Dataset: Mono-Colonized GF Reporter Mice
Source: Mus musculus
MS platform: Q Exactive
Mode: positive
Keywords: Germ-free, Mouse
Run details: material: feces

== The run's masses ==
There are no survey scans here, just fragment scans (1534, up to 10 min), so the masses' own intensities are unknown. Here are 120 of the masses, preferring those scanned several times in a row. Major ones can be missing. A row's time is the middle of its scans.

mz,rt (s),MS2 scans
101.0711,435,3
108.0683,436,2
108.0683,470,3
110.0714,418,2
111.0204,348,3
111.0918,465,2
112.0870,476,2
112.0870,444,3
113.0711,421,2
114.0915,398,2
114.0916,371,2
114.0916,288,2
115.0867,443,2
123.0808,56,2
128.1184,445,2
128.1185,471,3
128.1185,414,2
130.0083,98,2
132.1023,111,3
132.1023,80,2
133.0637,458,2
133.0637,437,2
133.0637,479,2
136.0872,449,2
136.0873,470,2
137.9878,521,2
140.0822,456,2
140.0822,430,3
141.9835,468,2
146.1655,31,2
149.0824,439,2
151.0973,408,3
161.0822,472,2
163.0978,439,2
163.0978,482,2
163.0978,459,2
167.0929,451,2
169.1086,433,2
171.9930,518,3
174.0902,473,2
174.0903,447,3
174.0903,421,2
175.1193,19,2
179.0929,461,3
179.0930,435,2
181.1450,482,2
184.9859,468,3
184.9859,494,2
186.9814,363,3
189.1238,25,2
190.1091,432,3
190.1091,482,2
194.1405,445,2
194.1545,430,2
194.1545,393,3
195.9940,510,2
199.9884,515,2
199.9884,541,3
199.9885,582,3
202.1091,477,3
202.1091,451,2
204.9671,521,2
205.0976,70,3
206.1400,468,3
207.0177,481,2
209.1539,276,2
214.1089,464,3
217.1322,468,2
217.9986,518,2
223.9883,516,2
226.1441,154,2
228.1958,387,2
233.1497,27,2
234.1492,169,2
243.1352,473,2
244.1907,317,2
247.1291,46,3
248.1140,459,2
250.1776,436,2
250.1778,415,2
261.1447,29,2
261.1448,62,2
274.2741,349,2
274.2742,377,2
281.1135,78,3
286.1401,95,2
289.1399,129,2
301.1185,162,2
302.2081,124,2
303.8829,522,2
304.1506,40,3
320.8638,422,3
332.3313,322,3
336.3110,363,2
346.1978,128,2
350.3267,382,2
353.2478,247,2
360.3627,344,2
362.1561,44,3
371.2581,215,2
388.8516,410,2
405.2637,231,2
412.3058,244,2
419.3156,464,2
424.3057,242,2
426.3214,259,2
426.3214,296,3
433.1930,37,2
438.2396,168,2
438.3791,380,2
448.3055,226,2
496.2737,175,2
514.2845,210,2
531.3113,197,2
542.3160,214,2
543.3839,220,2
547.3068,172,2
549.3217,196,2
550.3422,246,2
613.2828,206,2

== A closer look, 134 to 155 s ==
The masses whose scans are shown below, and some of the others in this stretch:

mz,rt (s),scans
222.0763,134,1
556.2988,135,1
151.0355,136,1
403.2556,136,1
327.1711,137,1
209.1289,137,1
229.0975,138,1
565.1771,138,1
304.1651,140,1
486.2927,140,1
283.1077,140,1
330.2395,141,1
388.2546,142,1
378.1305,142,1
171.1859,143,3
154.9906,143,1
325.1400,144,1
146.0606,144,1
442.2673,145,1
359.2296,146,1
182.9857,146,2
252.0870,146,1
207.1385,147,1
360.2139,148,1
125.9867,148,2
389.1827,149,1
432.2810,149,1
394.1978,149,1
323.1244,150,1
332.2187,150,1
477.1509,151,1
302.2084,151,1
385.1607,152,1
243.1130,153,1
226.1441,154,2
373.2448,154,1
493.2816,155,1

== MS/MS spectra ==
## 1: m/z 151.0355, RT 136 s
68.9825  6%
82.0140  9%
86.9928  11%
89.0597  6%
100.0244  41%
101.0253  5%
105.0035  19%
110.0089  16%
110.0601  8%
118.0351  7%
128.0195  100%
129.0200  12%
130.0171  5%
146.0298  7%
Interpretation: Reads as magnesium adduct ion (MgC5H7N2O2+). (p = 0.79)

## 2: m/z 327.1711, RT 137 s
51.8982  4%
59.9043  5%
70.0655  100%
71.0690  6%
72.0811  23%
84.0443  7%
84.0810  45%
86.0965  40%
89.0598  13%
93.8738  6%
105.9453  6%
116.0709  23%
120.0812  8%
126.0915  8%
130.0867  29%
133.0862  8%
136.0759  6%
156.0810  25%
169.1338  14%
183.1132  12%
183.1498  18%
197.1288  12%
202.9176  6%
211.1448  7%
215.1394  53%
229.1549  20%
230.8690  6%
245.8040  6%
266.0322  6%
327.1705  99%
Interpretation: Tentative composition C19H23N2O3+. The call may need more than this one scan. (p = 0.60)

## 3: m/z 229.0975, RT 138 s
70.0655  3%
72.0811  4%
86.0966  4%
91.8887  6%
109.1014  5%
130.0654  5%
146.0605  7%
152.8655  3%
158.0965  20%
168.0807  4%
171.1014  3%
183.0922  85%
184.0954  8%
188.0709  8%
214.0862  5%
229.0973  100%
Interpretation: [M+H]+ of C13H12N2O2; best candidate, uncertain: CC1=NC(C(=O)O)Cc2c1[nH]c1ccccc21. (p = 0.54).
Candidates for C13H12N2O2 [M+H]+, with the chance of each:
- CC1=NC(C(=O)O)Cc2c1[nH]c1ccccc21 0.54
- other 0.46

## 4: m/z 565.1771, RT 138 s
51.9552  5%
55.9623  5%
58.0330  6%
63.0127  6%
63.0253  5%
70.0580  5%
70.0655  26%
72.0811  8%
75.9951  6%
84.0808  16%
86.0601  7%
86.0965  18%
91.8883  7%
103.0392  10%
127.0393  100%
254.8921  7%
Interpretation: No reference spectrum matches. No formula scored well. By mass alone: 127.0393 C6H7O3+, 103.0392 C4H7O3+, 86.0965 C5H12N+, 84.0808 C5H10N+, 70.0655 C4H8N+. Possible markers: 86.0965 (leucine or isoleucine immonium), 84.0808 (lysine or pipecolate immonium), 70.0655 (proline immonium).

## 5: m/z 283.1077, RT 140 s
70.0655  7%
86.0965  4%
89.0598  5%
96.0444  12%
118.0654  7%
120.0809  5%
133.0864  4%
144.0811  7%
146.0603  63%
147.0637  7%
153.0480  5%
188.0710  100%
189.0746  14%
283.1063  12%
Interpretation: Composition C16H15N2O3+; not identified further. A better scan would help confirm this. (p = 0.92).
Candidates for C16H15N2O3 [M]+, with the chance of each:
- O=C(O)C(Cc1c[nH]c2ccccc12)[n+]1cccc(O)c1 (in silico) 0.18
- other 0.82

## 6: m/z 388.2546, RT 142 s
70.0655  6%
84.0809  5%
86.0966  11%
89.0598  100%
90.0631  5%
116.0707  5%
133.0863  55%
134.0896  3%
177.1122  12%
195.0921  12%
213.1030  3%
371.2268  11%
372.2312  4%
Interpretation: [M+NH4]+ of C16H34O9, probably Octaethylene glycol, OCCOCCOCCOCCOCCOCCOCCOCCO. (p = 0.88). Class: Organooxygen compounds.
Candidates for C16H34O9 [M+NH4]+, with the chance of each:
- Octaethylene glycol, OCCOCCOCCOCCOCCOCCOCCOCCO 0.88
- other 0.12

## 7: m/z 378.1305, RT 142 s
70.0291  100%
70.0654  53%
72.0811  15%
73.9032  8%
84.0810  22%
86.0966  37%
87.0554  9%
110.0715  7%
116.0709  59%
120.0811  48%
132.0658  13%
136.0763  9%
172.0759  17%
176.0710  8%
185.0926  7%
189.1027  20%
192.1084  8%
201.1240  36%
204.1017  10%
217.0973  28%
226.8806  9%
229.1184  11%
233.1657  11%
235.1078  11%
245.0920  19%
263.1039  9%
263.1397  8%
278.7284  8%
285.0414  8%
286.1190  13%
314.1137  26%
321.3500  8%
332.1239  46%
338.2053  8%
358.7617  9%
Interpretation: Ion C17H20N3O7+, likely [M+H]+ of C17H19N3O7; structure open. A better scan would help confirm this. (p = 0.71).
Candidates for C17H19N3O7 [M+H]+, with the chance of each:
- O=C(O)CC(NC(=O)CC1NC(=O)C(Cc2ccccc2)NC1=O)C(=O)O 0.12
- O=C(O)CC1NC(=O)C(CC(=O)O)NC(=O)C(Cc2ccccc2)NC1=O (in silico) 0.03
- other 0.85

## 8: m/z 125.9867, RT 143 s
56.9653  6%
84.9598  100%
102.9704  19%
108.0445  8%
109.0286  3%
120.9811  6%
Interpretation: Reads as calcium adduct ion (CaC3H4NO2+). (p = 0.65)

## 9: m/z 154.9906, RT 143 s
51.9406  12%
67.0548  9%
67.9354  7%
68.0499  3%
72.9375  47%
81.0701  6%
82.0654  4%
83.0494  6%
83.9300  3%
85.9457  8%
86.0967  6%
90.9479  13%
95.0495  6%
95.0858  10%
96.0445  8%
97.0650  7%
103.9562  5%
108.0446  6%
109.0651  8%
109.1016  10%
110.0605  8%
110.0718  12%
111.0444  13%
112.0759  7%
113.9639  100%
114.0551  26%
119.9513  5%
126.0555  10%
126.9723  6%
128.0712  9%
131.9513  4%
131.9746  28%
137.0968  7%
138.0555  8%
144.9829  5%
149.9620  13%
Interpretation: Reads as iron adduct ion (FeC4H7N2O+). (p = 0.97)

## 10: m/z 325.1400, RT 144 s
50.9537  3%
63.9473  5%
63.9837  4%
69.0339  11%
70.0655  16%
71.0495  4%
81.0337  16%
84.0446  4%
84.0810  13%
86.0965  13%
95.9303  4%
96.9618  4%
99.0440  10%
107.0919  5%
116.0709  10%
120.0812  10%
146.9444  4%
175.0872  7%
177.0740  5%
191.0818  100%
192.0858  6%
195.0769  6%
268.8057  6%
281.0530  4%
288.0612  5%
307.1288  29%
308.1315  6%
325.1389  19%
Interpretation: [M+H]+ of C15H20N2O6, probably Quinoxalinedione + 2Methyl +, Cc1cc2[nH]c(=O)c(=O)n(CC(O)C(O)C(O)CO)c2cc1C. (p = 0.78). Class: Diazanaphthalenes.
Candidates for C15H20N2O6 [M+H]+, with the chance of each:
- Quinoxalinedione + 2Methyl +, Cc1cc2[nH]c(=O)c(=O)n(CC(O)C(O)C(O)CO)c2cc1C 0.78
- other 0.22

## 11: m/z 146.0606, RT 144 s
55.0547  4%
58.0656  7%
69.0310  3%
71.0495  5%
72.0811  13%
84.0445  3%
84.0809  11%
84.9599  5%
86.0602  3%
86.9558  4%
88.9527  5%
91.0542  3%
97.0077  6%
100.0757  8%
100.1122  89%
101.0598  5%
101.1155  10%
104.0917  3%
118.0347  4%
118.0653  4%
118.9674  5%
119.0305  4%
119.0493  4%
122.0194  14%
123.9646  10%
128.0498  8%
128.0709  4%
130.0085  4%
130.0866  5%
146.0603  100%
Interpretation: Composition C9H8NO+; not identified further. A better scan would help confirm this. Much of the strong signal is not assigned to this ion.

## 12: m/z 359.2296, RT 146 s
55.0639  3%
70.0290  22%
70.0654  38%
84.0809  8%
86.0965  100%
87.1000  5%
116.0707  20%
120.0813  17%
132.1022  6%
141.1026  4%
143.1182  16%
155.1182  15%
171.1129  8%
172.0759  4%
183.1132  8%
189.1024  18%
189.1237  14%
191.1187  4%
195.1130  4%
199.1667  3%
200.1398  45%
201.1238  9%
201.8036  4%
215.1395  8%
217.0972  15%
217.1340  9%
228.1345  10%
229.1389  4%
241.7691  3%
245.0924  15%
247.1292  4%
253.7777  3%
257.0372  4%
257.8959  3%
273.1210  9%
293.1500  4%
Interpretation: Fragment formulas: 200.1398 C9H18N3O2+, 86.0965 C5H12N+, 70.0654 C4H8N+, 70.0290 C3H4NO+. Tentative composition C16H31N4O5+. (p = 0.53).
Candidates for C16H30N4O5 [M+H]+, with the chance of each:
- Leu-Asn-Leu, CC(C)CC(N)C(=O)NC(CC(N)=O)C(=O)NC(CC(C)C)C(=O)O 0.06
- Leu-Asn-Ile, CCC(C)C(NC(=O)C(CC(N)=O)NC(=O)C(N)CC(C)C)C(=O)O 0.06
- CCC(C)C(NC(=O)CNC(=O)CN)C(=O)NC(CC(C)C)C(=O)O (in silico) 0.03
- other 0.85

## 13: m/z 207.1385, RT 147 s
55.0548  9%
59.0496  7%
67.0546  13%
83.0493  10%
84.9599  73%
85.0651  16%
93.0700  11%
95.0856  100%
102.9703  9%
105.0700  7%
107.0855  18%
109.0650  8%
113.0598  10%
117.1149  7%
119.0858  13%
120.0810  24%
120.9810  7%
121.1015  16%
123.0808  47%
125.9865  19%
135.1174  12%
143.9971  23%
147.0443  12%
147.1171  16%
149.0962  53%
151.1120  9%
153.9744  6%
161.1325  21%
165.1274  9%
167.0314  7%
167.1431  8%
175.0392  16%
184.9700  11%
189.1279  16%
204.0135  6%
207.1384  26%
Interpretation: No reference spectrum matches. No formula scored well. Mass differences fit H2O to 189.1279, CH2O2 to 161.1325, C2H4O2 to 147.1171. By mass alone: 161.1325 C12H17+, 149.0962 C10H13O+, 123.0808 C8H11O+, 107.0855 C8H11+, 95.0856 C7H11+.

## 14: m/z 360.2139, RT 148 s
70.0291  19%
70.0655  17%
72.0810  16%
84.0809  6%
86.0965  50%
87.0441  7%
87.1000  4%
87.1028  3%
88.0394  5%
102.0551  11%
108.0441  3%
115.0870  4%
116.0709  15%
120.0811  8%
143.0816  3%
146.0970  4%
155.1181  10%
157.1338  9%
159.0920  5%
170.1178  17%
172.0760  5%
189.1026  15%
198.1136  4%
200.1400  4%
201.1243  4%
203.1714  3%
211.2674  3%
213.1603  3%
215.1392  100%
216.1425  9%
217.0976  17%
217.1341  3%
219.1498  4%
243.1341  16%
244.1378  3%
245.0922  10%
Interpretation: Ion C16H30N3O6+, likely [M+H]+ of C16H29N3O6; structure open. (p = 0.76)

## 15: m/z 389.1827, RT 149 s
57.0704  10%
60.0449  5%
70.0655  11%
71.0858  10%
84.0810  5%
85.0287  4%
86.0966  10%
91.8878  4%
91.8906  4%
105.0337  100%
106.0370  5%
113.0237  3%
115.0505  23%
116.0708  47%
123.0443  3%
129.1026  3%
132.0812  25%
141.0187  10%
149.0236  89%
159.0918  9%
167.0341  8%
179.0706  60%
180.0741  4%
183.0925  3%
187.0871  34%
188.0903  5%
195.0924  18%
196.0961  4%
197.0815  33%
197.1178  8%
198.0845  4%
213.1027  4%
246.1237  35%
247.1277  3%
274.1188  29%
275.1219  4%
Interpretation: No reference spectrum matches. Candidate ion formulas, none certain: C19H25N4O5+ 0.17. By mass alone: 132.0812 C9H10N+, 116.0708 C5H10NO2+, 115.0505 C4H7N2O2+, 70.0655 C4H8N+, 57.0704 C4H9+.

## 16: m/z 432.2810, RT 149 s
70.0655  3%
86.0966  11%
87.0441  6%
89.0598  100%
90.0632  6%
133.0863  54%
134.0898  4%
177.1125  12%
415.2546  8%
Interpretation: Assigned ions: 415.2546 C18H39O10+, 177.1125 C8H17O4+, 133.0863 C6H13O3+, 89.0598 C4H9O2+. [M+NH4]+ of C18H38O10, probably Nonaethylene glycol, OCCOCCOCCOCCOCCOCCOCCOCCOCCO. (p = 0.86). Class: Organooxygen compounds.
Candidates for C18H38O10 [M+NH4]+, with the chance of each:
- Nonaethylene glycol, OCCOCCOCCOCCOCCOCCOCCOCCOCCO 0.86
- other 0.14

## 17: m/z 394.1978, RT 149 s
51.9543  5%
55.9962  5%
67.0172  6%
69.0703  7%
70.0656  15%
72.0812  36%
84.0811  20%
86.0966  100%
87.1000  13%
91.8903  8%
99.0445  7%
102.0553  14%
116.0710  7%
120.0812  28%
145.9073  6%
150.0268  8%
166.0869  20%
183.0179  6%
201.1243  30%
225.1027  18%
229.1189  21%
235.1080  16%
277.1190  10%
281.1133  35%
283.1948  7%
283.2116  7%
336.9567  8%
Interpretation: Peaks explained: 281.1133 C13H17N2O5+, 201.1243 C9H17N2O3+, 86.0966 C5H12N+, 72.0812 C4H10N+. Ion C19H28N3O6+, likely [M+H]+ of C19H27N3O6; structure open. (p = 0.98).
Candidates for C19H27N3O6 [M+H]+, with the chance of each:
- Ile-Asp-Phe, CCC(C)C(N)C(=O)NC(CC(=O)O)C(=O)NC(Cc1ccccc1)C(=O)O 0.16
- other 0.84

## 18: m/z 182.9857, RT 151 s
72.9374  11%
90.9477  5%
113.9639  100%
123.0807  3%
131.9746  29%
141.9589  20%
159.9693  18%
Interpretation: Reads as inorganic or metal-containing ion. (p = 0.80)

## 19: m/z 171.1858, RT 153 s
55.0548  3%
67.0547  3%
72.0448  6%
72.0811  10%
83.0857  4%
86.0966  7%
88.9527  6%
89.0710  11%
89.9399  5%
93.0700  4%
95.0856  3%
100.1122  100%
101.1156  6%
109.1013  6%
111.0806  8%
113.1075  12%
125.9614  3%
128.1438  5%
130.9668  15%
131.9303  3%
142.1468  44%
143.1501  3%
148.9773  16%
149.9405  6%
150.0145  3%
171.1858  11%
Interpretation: Assigned product ions: 113.1075 C6H13N2+, 100.1122 C6H14N+, 86.0966 C5H12N+, 72.0811 C4H10N+. Ion C10H23N2+, likely [M+H]+ of C10H22N2; structure open. (p = 0.87).
Candidates for C10H22N2 [M+H]+, with the chance of each:
- N,N,N',N'-tetraethylethene-1,2-diamine, CCN(C=CN(CC)CC)CC 0.17
- other 0.83

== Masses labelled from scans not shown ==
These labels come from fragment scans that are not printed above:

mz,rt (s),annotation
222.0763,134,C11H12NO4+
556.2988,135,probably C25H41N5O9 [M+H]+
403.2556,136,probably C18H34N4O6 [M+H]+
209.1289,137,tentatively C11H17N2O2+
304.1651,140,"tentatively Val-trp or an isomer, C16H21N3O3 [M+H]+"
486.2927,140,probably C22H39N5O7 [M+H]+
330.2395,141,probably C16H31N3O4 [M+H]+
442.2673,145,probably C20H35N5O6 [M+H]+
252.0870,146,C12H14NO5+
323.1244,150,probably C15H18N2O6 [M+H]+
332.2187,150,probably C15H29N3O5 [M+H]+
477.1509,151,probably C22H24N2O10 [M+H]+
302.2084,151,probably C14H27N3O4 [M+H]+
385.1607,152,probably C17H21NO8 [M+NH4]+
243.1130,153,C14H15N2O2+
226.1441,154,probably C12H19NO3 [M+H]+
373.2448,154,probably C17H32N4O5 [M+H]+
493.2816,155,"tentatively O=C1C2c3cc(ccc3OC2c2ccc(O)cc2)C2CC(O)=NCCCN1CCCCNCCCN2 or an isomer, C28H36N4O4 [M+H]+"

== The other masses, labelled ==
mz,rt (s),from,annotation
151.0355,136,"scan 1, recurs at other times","probably a magnesium adduct ion (perhaps background, or a peak's tail)"
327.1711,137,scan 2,tentatively C19H23N2O3+
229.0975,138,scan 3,"tentatively CC1=NC(C(=O)O)Cc2c1[nH]c1ccccc21, C13H12N2O2 [M+H]+"
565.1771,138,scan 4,unlabelled
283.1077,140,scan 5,probably C16H15N2O3+
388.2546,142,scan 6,"likely Octaethylene glycol, C16H34O9 [M+NH4]+, usually a lab contaminant"
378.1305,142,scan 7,probably C17H19N3O7 [M+H]+
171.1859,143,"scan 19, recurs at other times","probably C10H22N2 [M+H]+ (perhaps background, or a peak's tail)"
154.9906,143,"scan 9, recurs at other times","probably an iron adduct ion (perhaps background, or a peak's tail)"
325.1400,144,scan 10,"likely Quinoxalinedione + 2Methyl +, C15H20N2O6 [M+H]+"
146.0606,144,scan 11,probably C9H8NO+ (the spectrum may be mixed)
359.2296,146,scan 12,tentatively C16H31N4O5+
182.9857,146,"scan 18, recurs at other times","probably an inorganic or metal-containing ion (perhaps background, or a peak's tail)"
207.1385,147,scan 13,unlabelled
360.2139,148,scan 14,probably C16H29N3O6 [M+H]+
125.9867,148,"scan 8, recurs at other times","probably a calcium adduct ion (perhaps background, or a peak's tail)"
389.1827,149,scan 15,unlabelled
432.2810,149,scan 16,"likely Nonaethylene glycol, C18H38O10 [M+NH4]+, usually a lab contaminant"
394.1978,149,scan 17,probably C19H27N3O6 [M+H]+